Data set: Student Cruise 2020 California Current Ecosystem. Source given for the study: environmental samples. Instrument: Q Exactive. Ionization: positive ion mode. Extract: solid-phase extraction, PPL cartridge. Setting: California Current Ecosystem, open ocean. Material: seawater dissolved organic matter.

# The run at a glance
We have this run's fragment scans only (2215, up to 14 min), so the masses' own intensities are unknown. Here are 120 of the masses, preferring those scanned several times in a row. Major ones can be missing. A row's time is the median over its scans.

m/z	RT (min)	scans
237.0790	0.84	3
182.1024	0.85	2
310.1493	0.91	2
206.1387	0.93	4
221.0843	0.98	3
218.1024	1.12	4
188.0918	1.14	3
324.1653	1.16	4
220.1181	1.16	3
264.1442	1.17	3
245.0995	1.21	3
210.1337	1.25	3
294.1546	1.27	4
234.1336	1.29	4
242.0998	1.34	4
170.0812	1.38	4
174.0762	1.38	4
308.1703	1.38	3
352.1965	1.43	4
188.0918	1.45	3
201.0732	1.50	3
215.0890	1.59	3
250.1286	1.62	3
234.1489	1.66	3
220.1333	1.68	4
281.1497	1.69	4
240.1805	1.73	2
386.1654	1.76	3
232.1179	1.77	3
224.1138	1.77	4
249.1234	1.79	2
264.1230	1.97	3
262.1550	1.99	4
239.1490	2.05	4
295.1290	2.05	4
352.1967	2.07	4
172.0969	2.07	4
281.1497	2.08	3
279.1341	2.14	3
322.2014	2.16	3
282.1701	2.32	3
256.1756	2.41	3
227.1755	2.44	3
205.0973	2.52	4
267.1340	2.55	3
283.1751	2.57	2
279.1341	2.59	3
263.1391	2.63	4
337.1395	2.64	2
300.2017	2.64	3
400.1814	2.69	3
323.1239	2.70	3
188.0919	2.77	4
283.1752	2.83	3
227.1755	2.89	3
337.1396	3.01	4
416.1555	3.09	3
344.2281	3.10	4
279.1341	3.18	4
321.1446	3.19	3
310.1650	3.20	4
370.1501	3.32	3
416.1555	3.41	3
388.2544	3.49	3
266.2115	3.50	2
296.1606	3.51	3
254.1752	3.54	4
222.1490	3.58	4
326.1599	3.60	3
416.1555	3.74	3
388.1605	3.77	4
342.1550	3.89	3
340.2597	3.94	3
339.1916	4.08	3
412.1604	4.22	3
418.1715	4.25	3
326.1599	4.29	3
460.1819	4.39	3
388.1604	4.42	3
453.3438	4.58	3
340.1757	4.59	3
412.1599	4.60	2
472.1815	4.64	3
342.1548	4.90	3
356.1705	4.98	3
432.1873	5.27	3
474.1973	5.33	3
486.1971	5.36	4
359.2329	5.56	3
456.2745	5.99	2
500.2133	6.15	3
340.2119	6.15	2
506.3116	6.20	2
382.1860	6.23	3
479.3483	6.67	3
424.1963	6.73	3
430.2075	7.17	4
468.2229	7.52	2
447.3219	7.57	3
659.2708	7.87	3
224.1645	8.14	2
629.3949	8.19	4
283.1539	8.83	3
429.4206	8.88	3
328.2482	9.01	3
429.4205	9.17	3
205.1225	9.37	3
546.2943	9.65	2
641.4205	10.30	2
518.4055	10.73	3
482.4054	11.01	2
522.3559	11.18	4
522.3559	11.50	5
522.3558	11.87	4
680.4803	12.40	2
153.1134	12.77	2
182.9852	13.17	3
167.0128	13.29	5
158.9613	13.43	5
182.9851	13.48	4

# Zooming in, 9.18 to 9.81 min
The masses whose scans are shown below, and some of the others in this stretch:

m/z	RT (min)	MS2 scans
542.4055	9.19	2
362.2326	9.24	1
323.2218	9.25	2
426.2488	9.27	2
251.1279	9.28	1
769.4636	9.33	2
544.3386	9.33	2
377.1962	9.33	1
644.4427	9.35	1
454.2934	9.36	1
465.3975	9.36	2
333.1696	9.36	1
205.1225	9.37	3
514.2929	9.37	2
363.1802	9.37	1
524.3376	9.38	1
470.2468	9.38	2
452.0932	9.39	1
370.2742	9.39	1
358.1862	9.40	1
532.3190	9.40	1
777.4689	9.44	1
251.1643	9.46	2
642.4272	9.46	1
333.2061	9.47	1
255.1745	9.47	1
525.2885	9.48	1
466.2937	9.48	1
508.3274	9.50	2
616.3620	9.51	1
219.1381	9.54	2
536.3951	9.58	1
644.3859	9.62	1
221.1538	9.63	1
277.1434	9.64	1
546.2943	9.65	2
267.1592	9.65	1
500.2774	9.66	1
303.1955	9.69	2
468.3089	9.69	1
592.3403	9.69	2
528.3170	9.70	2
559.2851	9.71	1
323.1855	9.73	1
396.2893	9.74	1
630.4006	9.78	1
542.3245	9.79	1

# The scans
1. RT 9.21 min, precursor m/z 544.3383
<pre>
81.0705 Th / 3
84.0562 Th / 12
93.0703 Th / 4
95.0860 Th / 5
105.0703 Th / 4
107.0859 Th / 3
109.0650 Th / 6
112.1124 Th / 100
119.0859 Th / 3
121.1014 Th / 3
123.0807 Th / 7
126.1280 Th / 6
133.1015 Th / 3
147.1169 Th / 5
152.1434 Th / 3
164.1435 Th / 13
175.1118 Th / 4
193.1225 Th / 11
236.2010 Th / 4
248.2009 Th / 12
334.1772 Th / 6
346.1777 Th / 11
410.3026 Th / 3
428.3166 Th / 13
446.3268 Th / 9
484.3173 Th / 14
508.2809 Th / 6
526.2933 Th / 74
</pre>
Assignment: Small ions: 164.1435 C11H18N+, 126.1280 C8H16N+, 123.0807 C8H11O+, 112.1124 C7H14N+, 109.0650 C7H9O+, 95.0860 C7H11+, 84.0562 C3H6N3+.

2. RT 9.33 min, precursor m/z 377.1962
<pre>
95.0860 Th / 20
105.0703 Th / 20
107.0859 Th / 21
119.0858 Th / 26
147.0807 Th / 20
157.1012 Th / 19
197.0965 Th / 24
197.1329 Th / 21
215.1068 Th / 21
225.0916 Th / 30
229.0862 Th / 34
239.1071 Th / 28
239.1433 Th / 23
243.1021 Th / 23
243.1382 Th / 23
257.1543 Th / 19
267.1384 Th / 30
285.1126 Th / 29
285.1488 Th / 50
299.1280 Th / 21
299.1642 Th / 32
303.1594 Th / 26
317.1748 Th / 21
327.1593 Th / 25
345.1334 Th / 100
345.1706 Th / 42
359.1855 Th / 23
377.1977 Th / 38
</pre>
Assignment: Ion C21H29O6+, likely [M+H]+ of C21H28O6; structure open. Estimated probability 0.75.
Peaks:
  95.0860 = C7H11+
  105.0703 = C8H9+
  107.0859 = C8H11+
  119.0858 = C9H11+
  147.0807 = C10H11O+
  157.1012 = C12H13+
  197.0965 = C14H13O+
  197.1329 = C15H17+
  215.1068 = C14H15O2+
  229.0862 = C14H13O3+
  239.1433 = C17H19O+
  243.1021 = C15H15O3+
  243.1382 = C16H19O2+
  257.1543 = C17H21O2+
  267.1384 = C18H19O2+
  285.1488 = C18H21O3+
  299.1280 = C18H19O4+
  303.1594 = C18H23O4+
  327.1593 = C20H23O4+
  345.1706 = C20H25O5+
  359.1855 = C21H27O5+
  377.1977 = C21H29O6+ precursor

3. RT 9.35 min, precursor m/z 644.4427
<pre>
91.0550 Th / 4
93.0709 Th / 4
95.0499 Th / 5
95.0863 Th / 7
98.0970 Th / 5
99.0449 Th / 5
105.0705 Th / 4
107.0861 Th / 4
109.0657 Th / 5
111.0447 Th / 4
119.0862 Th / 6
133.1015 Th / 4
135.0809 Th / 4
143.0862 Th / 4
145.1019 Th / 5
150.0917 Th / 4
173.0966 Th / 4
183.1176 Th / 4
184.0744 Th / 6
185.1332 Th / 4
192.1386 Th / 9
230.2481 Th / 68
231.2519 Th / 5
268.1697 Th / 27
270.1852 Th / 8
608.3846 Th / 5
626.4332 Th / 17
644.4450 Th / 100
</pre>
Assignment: Mass differences fit H2O to 626.4332. Small ions: 150.0917 C9H12NO+, 145.1019 C11H13+, 143.0862 C11H11+, 135.0809 C9H11O+, 133.1015 C10H13+, 119.0862 C9H11+, 111.0447 C6H7O2+, 109.0657 C7H9O+, 107.0861 C8H11+, 105.0705 C8H9+, 99.0449 C5H7O2+, 98.0970 C6H12N+, 95.0863 C7H11+, 95.0499 C6H7O+, 91.0550 C7H7+.

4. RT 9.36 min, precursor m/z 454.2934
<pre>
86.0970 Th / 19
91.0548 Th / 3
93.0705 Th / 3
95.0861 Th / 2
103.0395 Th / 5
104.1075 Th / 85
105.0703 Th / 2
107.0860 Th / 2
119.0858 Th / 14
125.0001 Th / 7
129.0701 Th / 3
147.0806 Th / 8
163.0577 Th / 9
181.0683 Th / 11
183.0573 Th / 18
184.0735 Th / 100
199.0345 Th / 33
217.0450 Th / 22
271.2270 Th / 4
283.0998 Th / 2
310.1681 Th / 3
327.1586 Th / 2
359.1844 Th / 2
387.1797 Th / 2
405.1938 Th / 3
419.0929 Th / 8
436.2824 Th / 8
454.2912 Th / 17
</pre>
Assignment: Lipid: LPC 13:0 (C21H44NO7P, [M+H]+).
Peaks:
  86.0970 = C5H12N+
  103.0395 = C4H7O3+
  104.1075 = C5H14NO+
  119.0858 = C9H11+
  125.0001 = C2H6O4P+
  147.0806 = C10H11O+
  184.0735 = C5H15NO4P+
  436.2824 = C21H43NO6P+
  454.2912 = C21H45NO7P+ precursor

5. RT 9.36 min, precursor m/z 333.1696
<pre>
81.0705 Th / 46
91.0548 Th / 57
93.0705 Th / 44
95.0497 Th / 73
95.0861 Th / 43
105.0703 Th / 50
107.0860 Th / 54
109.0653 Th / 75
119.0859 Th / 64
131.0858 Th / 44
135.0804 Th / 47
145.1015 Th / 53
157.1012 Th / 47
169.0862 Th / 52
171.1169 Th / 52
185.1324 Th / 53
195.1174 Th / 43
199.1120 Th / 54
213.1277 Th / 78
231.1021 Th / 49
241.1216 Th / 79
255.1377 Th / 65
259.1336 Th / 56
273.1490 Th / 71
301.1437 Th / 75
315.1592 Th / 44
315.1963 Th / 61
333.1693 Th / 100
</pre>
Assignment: Composition C19H25O5+; not identified further. Estimated probability 1.00.
Peaks:
  81.0705 = C6H9+
  91.0548 = C7H7+
  93.0705 = C7H9+
  95.0497 = C6H7O+
  95.0861 = C7H11+
  105.0703 = C8H9+
  107.0860 = C8H11+
  109.0653 = C7H9O+
  119.0859 = C9H11+
  131.0858 = C10H11+
  135.0804 = C9H11O+
  145.1015 = C11H13+
  157.1012 = C12H13+
  169.0862 = C9H13O3+
  171.1169 = C13H15+
  185.1324 = C14H17+
  195.1174 = C15H15+
  199.1120 = C14H15O+
  213.1277 = C15H17O+
  231.1021 = C14H15O3+
  259.1336 = C16H19O3+
  273.1490 = C17H21O3+
  301.1437 = C18H21O4+
  315.1592 = C19H23O4+
  333.1693 = C19H25O5+ precursor

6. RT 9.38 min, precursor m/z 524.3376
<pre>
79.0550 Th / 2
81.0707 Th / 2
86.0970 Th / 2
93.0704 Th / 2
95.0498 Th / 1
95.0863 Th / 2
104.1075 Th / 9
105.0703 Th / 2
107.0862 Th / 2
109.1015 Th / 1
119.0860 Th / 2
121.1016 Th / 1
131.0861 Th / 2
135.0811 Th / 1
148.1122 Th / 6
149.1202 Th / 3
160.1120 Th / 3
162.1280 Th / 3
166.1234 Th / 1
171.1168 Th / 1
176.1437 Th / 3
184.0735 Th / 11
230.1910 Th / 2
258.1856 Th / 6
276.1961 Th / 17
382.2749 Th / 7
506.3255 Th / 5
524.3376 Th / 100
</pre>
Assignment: Level 4: C32H46NO5+.
Peaks:
  79.0550 = C6H7+
  81.0707 = C6H9+
  86.0970 = C5H12N+
  93.0704 = C7H9+
  95.0498 = C6H7O+
  95.0863 = C7H11+
  104.1075 = C5H14NO+
  105.0703 = C8H9+
  107.0862 = C8H11+
  109.1015 = C8H13+
  119.0860 = C9H11+
  121.1016 = C9H13+
  131.0861 = C10H11+
  135.0811 = C9H11O+
  148.1122 = C10H14N+
  149.1202 = C10H15N+•
  160.1120 = C11H14N+
  162.1280 = C11H16N+
  166.1234 = C10H16NO+
  171.1168 = C13H15+
  176.1437 = C12H18N+
  230.1910 = C16H24N+
  258.1856 = C17H24NO+
  276.1961 = C17H26NO2+
  382.2749 = C25H36NO2+
  524.3376 = C32H46NO5+ precursor

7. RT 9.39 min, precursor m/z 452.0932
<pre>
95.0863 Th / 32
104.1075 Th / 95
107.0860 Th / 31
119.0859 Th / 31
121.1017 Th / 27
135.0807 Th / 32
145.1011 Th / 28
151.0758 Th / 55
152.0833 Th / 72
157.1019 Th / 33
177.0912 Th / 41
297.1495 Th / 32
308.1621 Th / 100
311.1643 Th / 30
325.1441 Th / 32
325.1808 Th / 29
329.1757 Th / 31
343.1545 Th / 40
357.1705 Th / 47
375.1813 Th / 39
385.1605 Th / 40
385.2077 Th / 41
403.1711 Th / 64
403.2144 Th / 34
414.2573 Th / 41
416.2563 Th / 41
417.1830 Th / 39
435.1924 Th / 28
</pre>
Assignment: Small ions: 157.1019 C12H13+, 135.0807 C9H11O+, 121.1017 C9H13+, 119.0859 C9H11+, 107.0860 C8H11+, 104.1075 C5H14NO+, 95.0863 C7H11+.

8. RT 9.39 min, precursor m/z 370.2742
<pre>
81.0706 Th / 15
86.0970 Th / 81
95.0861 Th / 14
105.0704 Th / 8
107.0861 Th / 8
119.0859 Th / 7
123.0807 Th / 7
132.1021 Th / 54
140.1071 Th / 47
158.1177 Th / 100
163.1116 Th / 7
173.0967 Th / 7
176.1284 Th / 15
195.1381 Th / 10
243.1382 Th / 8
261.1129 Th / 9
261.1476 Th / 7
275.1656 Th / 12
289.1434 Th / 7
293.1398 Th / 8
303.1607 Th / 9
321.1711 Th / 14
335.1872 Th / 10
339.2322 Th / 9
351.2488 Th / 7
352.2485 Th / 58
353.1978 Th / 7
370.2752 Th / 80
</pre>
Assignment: Ion formula probably C24H36NO2+. Estimated probability 0.78.
Peaks:
  81.0706 = C6H9+
  86.0970 = C5H12N+
  95.0861 = C7H11+
  105.0704 = C8H9+
  107.0861 = C8H11+
  119.0859 = C9H11+
  123.0807 = C8H11O+
  132.1021 = C6H14NO2+
  140.1071 = C8H14NO+
  158.1177 = C8H16NO2+
  163.1116 = C11H15O+
  173.0967 = C12H13O+
  195.1381 = C12H19O2+
  243.1382 = C16H19O2+
  339.2322 = C23H31O2+
  370.2752 = C24H36NO2+ precursor

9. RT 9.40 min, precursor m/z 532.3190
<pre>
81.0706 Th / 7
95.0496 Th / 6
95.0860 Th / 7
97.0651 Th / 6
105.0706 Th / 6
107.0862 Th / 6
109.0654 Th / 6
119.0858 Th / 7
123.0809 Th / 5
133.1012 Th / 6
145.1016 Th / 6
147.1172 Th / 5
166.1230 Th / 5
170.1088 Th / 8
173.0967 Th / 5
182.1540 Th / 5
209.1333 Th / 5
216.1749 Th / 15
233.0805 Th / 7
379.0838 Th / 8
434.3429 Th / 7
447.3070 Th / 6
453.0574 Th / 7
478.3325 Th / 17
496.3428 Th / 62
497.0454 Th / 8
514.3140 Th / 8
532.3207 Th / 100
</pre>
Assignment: Mass differences fit HCl to 496.3428, H3PO4 to 434.3429. Small ions: 166.1230 C10H16NO+, 147.1172 C11H15+, 145.1016 C11H13+, 133.1012 C10H13+, 123.0809 C8H11O+, 119.0858 C9H11+, 109.0654 C7H9O+, 107.0862 C8H11+, 105.0706 C8H9+, 97.0651 C6H9O+, 95.0860 C7H11+, 95.0496 C6H7O+, 81.0706 C6H9+.

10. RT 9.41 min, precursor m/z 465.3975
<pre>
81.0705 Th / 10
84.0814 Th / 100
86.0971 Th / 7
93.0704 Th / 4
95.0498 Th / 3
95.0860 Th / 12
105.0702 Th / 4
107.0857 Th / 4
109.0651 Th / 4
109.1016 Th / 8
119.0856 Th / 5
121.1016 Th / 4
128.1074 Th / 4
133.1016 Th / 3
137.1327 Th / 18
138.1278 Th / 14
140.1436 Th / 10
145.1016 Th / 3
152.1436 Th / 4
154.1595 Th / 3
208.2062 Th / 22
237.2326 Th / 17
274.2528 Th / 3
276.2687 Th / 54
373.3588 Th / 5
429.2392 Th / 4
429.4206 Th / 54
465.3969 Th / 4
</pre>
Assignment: Small ions: 140.1436 C9H18N+, 138.1278 C9H16N+, 137.1327 C10H17+, 109.1016 C8H13+, 95.0860 C7H11+, 86.0971 C5H12N+, 84.0814 C5H10N+, 81.0705 C6H9+.

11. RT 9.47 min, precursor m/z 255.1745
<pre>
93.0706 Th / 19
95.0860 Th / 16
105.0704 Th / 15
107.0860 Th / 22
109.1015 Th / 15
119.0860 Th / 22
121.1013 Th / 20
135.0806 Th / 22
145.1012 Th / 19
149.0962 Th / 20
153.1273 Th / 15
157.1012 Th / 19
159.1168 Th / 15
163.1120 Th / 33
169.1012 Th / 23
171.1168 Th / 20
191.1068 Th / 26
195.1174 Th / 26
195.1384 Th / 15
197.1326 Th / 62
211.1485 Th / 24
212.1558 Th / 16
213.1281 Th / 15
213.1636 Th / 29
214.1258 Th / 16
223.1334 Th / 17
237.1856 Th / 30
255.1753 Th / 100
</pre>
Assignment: Composition C18H23O+; not identified further. Estimated probability 0.99.
Peaks:
  93.0706 = C7H9+
  95.0860 = C7H11+
  105.0704 = C8H9+
  107.0860 = C8H11+
  109.1015 = C8H13+
  119.0860 = C9H11+
  121.1013 = C9H13+
  135.0806 = C9H11O+
  145.1012 = C11H13+
  149.0962 = C10H13O+
  153.1273 = C10H17O+
  157.1012 = C12H13+
  159.1168 = C12H15+
  163.1120 = C11H15O+
  169.1012 = C13H13+
  171.1168 = C13H15+
  195.1174 = C15H15+
  197.1326 = C15H17+
  211.1485 = C16H19+
  212.1558 = C16H20+•
  213.1281 = C15H17O+
  213.1636 = C16H21+
  255.1753 = C18H23O+ precursor

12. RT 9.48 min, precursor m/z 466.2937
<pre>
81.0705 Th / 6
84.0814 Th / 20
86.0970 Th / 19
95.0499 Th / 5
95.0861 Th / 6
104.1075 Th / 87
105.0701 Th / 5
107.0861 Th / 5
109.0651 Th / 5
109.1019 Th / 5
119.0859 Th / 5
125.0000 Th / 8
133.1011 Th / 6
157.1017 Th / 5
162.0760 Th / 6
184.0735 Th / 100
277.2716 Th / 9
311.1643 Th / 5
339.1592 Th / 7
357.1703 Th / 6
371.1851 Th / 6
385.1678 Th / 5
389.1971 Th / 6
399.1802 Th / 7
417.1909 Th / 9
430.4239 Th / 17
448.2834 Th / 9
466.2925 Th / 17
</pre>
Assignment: lysophosphatidylcholine; LPC 14:1; C22H44NO7P; [M+H]+.
Peaks:
  81.0705 = C6H9+
  84.0814 = C5H10N+
  86.0970 = C5H12N+
  95.0499 = C6H7O+
  95.0861 = C7H11+
  104.1075 = C5H14NO+
  105.0701 = C8H9+
  107.0861 = C8H11+
  109.0651 = C7H9O+
  109.1019 = C8H13+
  119.0859 = C9H11+
  125.0000 = C2H6O4P+
  133.1011 = C10H13+
  157.1017 = C12H13+
  162.0760 = C6H12NO4+
  184.0735 = C5H15NO4P+
  448.2834 = C22H43NO6P+
  466.2925 = C22H45NO7P+ precursor

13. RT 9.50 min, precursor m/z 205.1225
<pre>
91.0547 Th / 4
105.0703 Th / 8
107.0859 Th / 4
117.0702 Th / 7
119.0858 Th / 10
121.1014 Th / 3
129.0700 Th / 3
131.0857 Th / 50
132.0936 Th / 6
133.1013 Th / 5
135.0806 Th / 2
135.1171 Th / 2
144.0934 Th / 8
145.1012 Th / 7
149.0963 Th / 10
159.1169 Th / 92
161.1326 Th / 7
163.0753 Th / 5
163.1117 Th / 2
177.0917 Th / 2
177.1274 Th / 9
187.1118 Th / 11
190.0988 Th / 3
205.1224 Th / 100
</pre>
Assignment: Composition C13H17O2+; not identified further. Estimated probability 1.00.
Peaks:
  91.0547 = C7H7+
  105.0703 = C8H9+
  107.0859 = C8H11+
  117.0702 = C9H9+
  119.0858 = C9H11+
  131.0857 = C10H11+
  133.1013 = C10H13+
  145.1012 = C11H13+
  149.0963 = C10H13O+
  159.1169 = C12H15+
  161.1326 = C12H17+
  163.0753 = C10H11O2+
  177.1274 = C12H17O+
  187.1118 = C13H15O+
  205.1224 = C13H17O2+ precursor

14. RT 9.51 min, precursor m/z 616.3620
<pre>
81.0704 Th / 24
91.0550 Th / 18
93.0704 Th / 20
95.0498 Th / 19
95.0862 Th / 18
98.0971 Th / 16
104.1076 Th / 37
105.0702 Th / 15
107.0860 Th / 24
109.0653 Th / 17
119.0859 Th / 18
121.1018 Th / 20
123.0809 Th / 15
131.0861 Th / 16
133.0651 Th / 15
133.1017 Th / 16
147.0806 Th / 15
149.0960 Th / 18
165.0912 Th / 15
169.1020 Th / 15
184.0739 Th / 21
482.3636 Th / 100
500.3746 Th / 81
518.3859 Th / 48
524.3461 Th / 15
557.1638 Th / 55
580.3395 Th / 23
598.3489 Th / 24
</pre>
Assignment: Mass differences fit H3PO4 to 518.3859. Small ions: 169.1020 C13H13+, 147.0806 C10H11O+, 133.1017 C10H13+, 131.0861 C10H11+, 123.0809 C8H11O+, 121.1018 C9H13+, 119.0859 C9H11+, 109.0653 C7H9O+, 107.0860 C8H11+, 105.0702 C8H9+, 104.1076 C5H14NO+, 98.0971 C6H12N+, 95.0862 C7H11+, 95.0498 C6H7O+, 93.0704 C7H9+, 91.0550 C7H7+, 81.0704 C6H9+.

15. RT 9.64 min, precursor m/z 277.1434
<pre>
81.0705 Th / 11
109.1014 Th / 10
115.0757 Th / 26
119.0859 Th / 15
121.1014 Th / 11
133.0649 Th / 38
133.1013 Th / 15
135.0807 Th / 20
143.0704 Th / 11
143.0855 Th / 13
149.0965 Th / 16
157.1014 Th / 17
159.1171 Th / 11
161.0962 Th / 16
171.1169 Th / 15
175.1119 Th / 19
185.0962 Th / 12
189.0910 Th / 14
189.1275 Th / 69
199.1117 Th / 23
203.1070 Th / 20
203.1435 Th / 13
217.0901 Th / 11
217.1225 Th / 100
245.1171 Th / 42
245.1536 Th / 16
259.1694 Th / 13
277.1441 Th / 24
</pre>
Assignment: Composition C16H21O4+; not identified further. Estimated probability 1.00.
Peaks:
  81.0705 = C6H9+
  109.1014 = C8H13+
  115.0757 = C6H11O2+
  119.0859 = C9H11+
  121.1014 = C9H13+
  133.0649 = C9H9O+
  133.1013 = C10H13+
  135.0807 = C9H11O+
  143.0704 = C7H11O3+
  143.0855 = C11H11+
  149.0965 = C10H13O+
  157.1014 = C12H13+
  159.1171 = C12H15+
  161.0962 = C11H13O+
  171.1169 = C13H15+
  175.1119 = C12H15O+
  185.0962 = C13H13O+
  189.0910 = C12H13O2+
  189.1275 = C13H17O+
  199.1117 = C14H15O+
  203.1070 = C13H15O2+
  203.1435 = C14H19O+
  217.1225 = C14H17O2+
  277.1441 = C16H21O4+ precursor

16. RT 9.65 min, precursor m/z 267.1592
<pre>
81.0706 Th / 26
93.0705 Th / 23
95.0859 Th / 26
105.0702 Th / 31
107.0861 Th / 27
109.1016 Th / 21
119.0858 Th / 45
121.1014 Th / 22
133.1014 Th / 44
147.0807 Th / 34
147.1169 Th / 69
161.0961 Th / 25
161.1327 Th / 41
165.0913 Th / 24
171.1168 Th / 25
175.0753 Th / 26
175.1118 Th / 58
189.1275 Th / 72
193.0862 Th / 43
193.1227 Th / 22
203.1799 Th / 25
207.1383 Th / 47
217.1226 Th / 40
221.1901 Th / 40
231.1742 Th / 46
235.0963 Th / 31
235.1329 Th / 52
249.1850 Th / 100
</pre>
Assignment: Composition C15H23O4+; not identified further. Estimated probability 0.99.
Peaks:
  81.0706 = C6H9+
  93.0705 = C7H9+
  95.0859 = C7H11+
  105.0702 = C8H9+
  107.0861 = C8H11+
  109.1016 = C8H13+
  119.0858 = C9H11+
  121.1014 = C9H13+
  133.1014 = C10H13+
  147.0807 = C10H11O+
  147.1169 = C11H15+
  161.0961 = C11H13O+
  161.1327 = C12H17+
  165.0913 = C10H13O2+
  171.1168 = C13H15+
  175.1118 = C12H15O+
  189.1275 = C13H17O+
  193.0862 = C11H13O3+
  193.1227 = C12H17O2+
  207.1383 = C13H19O2+
  217.1226 = C14H17O2+
  235.1329 = C14H19O3+

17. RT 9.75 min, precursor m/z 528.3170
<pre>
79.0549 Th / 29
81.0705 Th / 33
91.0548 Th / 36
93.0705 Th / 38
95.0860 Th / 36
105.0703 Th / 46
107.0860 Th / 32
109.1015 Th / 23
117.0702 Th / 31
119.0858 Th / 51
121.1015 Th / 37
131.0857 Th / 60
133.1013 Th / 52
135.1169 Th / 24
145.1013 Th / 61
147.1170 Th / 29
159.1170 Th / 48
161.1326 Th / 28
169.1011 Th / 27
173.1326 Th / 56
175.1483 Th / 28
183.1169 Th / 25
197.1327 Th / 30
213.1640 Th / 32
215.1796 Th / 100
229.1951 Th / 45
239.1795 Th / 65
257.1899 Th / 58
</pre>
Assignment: Ion formula probably C27H46NO9+. Estimated probability 0.60.
Peaks:
  79.0549 = C6H7+
  81.0705 = C6H9+
  91.0548 = C7H7+
  93.0705 = C7H9+
  95.0860 = C7H11+
  105.0703 = C8H9+
  107.0860 = C8H11+
  109.1015 = C8H13+
  117.0702 = C9H9+
  119.0858 = C9H11+
  121.1015 = C9H13+
  131.0857 = C10H11+
  133.1013 = C10H13+
  135.1169 = C10H15+
  145.1013 = C11H13+
  147.1170 = C11H15+
  159.1170 = C12H15+
  161.1326 = C12H17+
  169.1011 = C13H13+
  173.1326 = C13H17+
  175.1483 = C13H19+
  183.1169 = C14H15+
  197.1327 = C15H17+
  213.1640 = C16H21+
  215.1796 = C16H23+
  229.1951 = C17H25+
  239.1795 = C18H23+
  257.1899 = C18H25O+

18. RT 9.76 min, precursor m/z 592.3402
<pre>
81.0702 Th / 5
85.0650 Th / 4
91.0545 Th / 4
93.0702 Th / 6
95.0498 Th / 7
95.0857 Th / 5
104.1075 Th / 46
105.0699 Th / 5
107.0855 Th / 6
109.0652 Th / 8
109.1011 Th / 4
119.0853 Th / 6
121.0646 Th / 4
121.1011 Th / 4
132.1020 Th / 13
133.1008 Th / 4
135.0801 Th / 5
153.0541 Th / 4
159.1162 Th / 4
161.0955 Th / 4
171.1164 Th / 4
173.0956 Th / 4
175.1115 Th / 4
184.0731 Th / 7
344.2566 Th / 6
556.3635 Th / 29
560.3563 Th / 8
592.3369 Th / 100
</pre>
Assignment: Small ions: 132.1020 C6H14NO2+, 121.1011 C9H13+, 109.1011 C8H13+, 109.0652 C7H9O+, 107.0855 C8H11+, 105.0699 C8H9+, 104.1075 C5H14NO+, 95.0857 C7H11+, 95.0498 C6H7O+, 93.0702 C7H9+, 91.0545 C7H7+, 85.0650 C5H9O+, 81.0702 C6H9+.

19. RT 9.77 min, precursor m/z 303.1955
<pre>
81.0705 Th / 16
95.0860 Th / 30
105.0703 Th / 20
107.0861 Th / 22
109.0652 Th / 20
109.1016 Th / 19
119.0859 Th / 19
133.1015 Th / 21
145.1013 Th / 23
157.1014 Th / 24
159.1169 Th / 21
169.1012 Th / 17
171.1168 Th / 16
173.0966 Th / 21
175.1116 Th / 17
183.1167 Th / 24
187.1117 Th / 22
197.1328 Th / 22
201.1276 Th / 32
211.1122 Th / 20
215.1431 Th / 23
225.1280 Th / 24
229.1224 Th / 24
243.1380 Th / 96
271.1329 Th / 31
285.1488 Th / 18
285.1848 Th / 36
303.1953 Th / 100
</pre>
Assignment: Composition C19H27O3+; not identified further. Estimated probability 1.00.
Peaks:
  81.0705 = C6H9+
  95.0860 = C7H11+
  105.0703 = C8H9+
  107.0861 = C8H11+
  109.0652 = C7H9O+
  109.1016 = C8H13+
  119.0859 = C9H11+
  133.1015 = C10H13+
  145.1013 = C11H13+
  157.1014 = C12H13+
  159.1169 = C12H15+
  169.1012 = C13H13+
  171.1168 = C13H15+
  173.0966 = C12H13O+
  175.1116 = C12H15O+
  183.1167 = C14H15+
  187.1117 = C13H15O+
  197.1328 = C15H17+
  201.1276 = C14H17O+
  215.1431 = C15H19O+
  225.1280 = C16H17O+
  229.1224 = C15H17O2+
  243.1380 = C16H19O2+
  303.1953 = C19H27O3+ precursor

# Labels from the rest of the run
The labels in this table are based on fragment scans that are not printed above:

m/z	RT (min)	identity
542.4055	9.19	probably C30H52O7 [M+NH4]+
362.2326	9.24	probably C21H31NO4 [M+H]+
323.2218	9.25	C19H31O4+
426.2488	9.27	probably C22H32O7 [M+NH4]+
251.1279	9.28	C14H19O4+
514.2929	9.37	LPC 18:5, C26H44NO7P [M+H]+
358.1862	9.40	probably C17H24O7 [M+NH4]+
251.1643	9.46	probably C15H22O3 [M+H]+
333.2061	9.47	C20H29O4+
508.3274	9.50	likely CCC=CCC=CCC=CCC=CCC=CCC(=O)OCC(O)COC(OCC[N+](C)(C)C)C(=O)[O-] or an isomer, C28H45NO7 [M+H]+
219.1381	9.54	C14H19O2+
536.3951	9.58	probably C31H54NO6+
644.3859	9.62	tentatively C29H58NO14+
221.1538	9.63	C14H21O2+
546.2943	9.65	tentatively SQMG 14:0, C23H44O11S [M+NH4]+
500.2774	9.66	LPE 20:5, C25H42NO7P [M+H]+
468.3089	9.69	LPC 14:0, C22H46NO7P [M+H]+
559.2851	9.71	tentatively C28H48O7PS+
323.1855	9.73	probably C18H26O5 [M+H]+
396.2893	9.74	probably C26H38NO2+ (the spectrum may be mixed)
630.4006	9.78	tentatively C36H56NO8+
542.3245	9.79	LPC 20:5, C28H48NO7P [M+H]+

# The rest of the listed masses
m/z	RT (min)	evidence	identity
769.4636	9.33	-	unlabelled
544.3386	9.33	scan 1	unlabelled
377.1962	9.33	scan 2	probably C21H28O6 [M+H]+
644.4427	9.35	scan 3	unlabelled
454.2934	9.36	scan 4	LPC 13:0, C21H44NO7P [M+H]+
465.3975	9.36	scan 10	unlabelled
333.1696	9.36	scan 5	C19H25O5+
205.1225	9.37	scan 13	C13H17O2+
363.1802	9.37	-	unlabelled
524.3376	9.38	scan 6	C32H46NO5+
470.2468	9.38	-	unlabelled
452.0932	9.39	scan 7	unlabelled
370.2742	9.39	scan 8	tentatively C24H36NO2+
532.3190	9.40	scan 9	unlabelled
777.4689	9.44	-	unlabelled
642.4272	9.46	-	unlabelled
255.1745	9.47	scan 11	C18H23O+
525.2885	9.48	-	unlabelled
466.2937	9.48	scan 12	LPC 14:1, C22H44NO7P [M+H]+
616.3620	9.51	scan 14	unlabelled
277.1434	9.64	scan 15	C16H21O4+
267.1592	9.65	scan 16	C15H23O4+
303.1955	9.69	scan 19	C19H27O3+
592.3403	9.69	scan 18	unlabelled
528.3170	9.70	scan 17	tentatively C27H46NO9+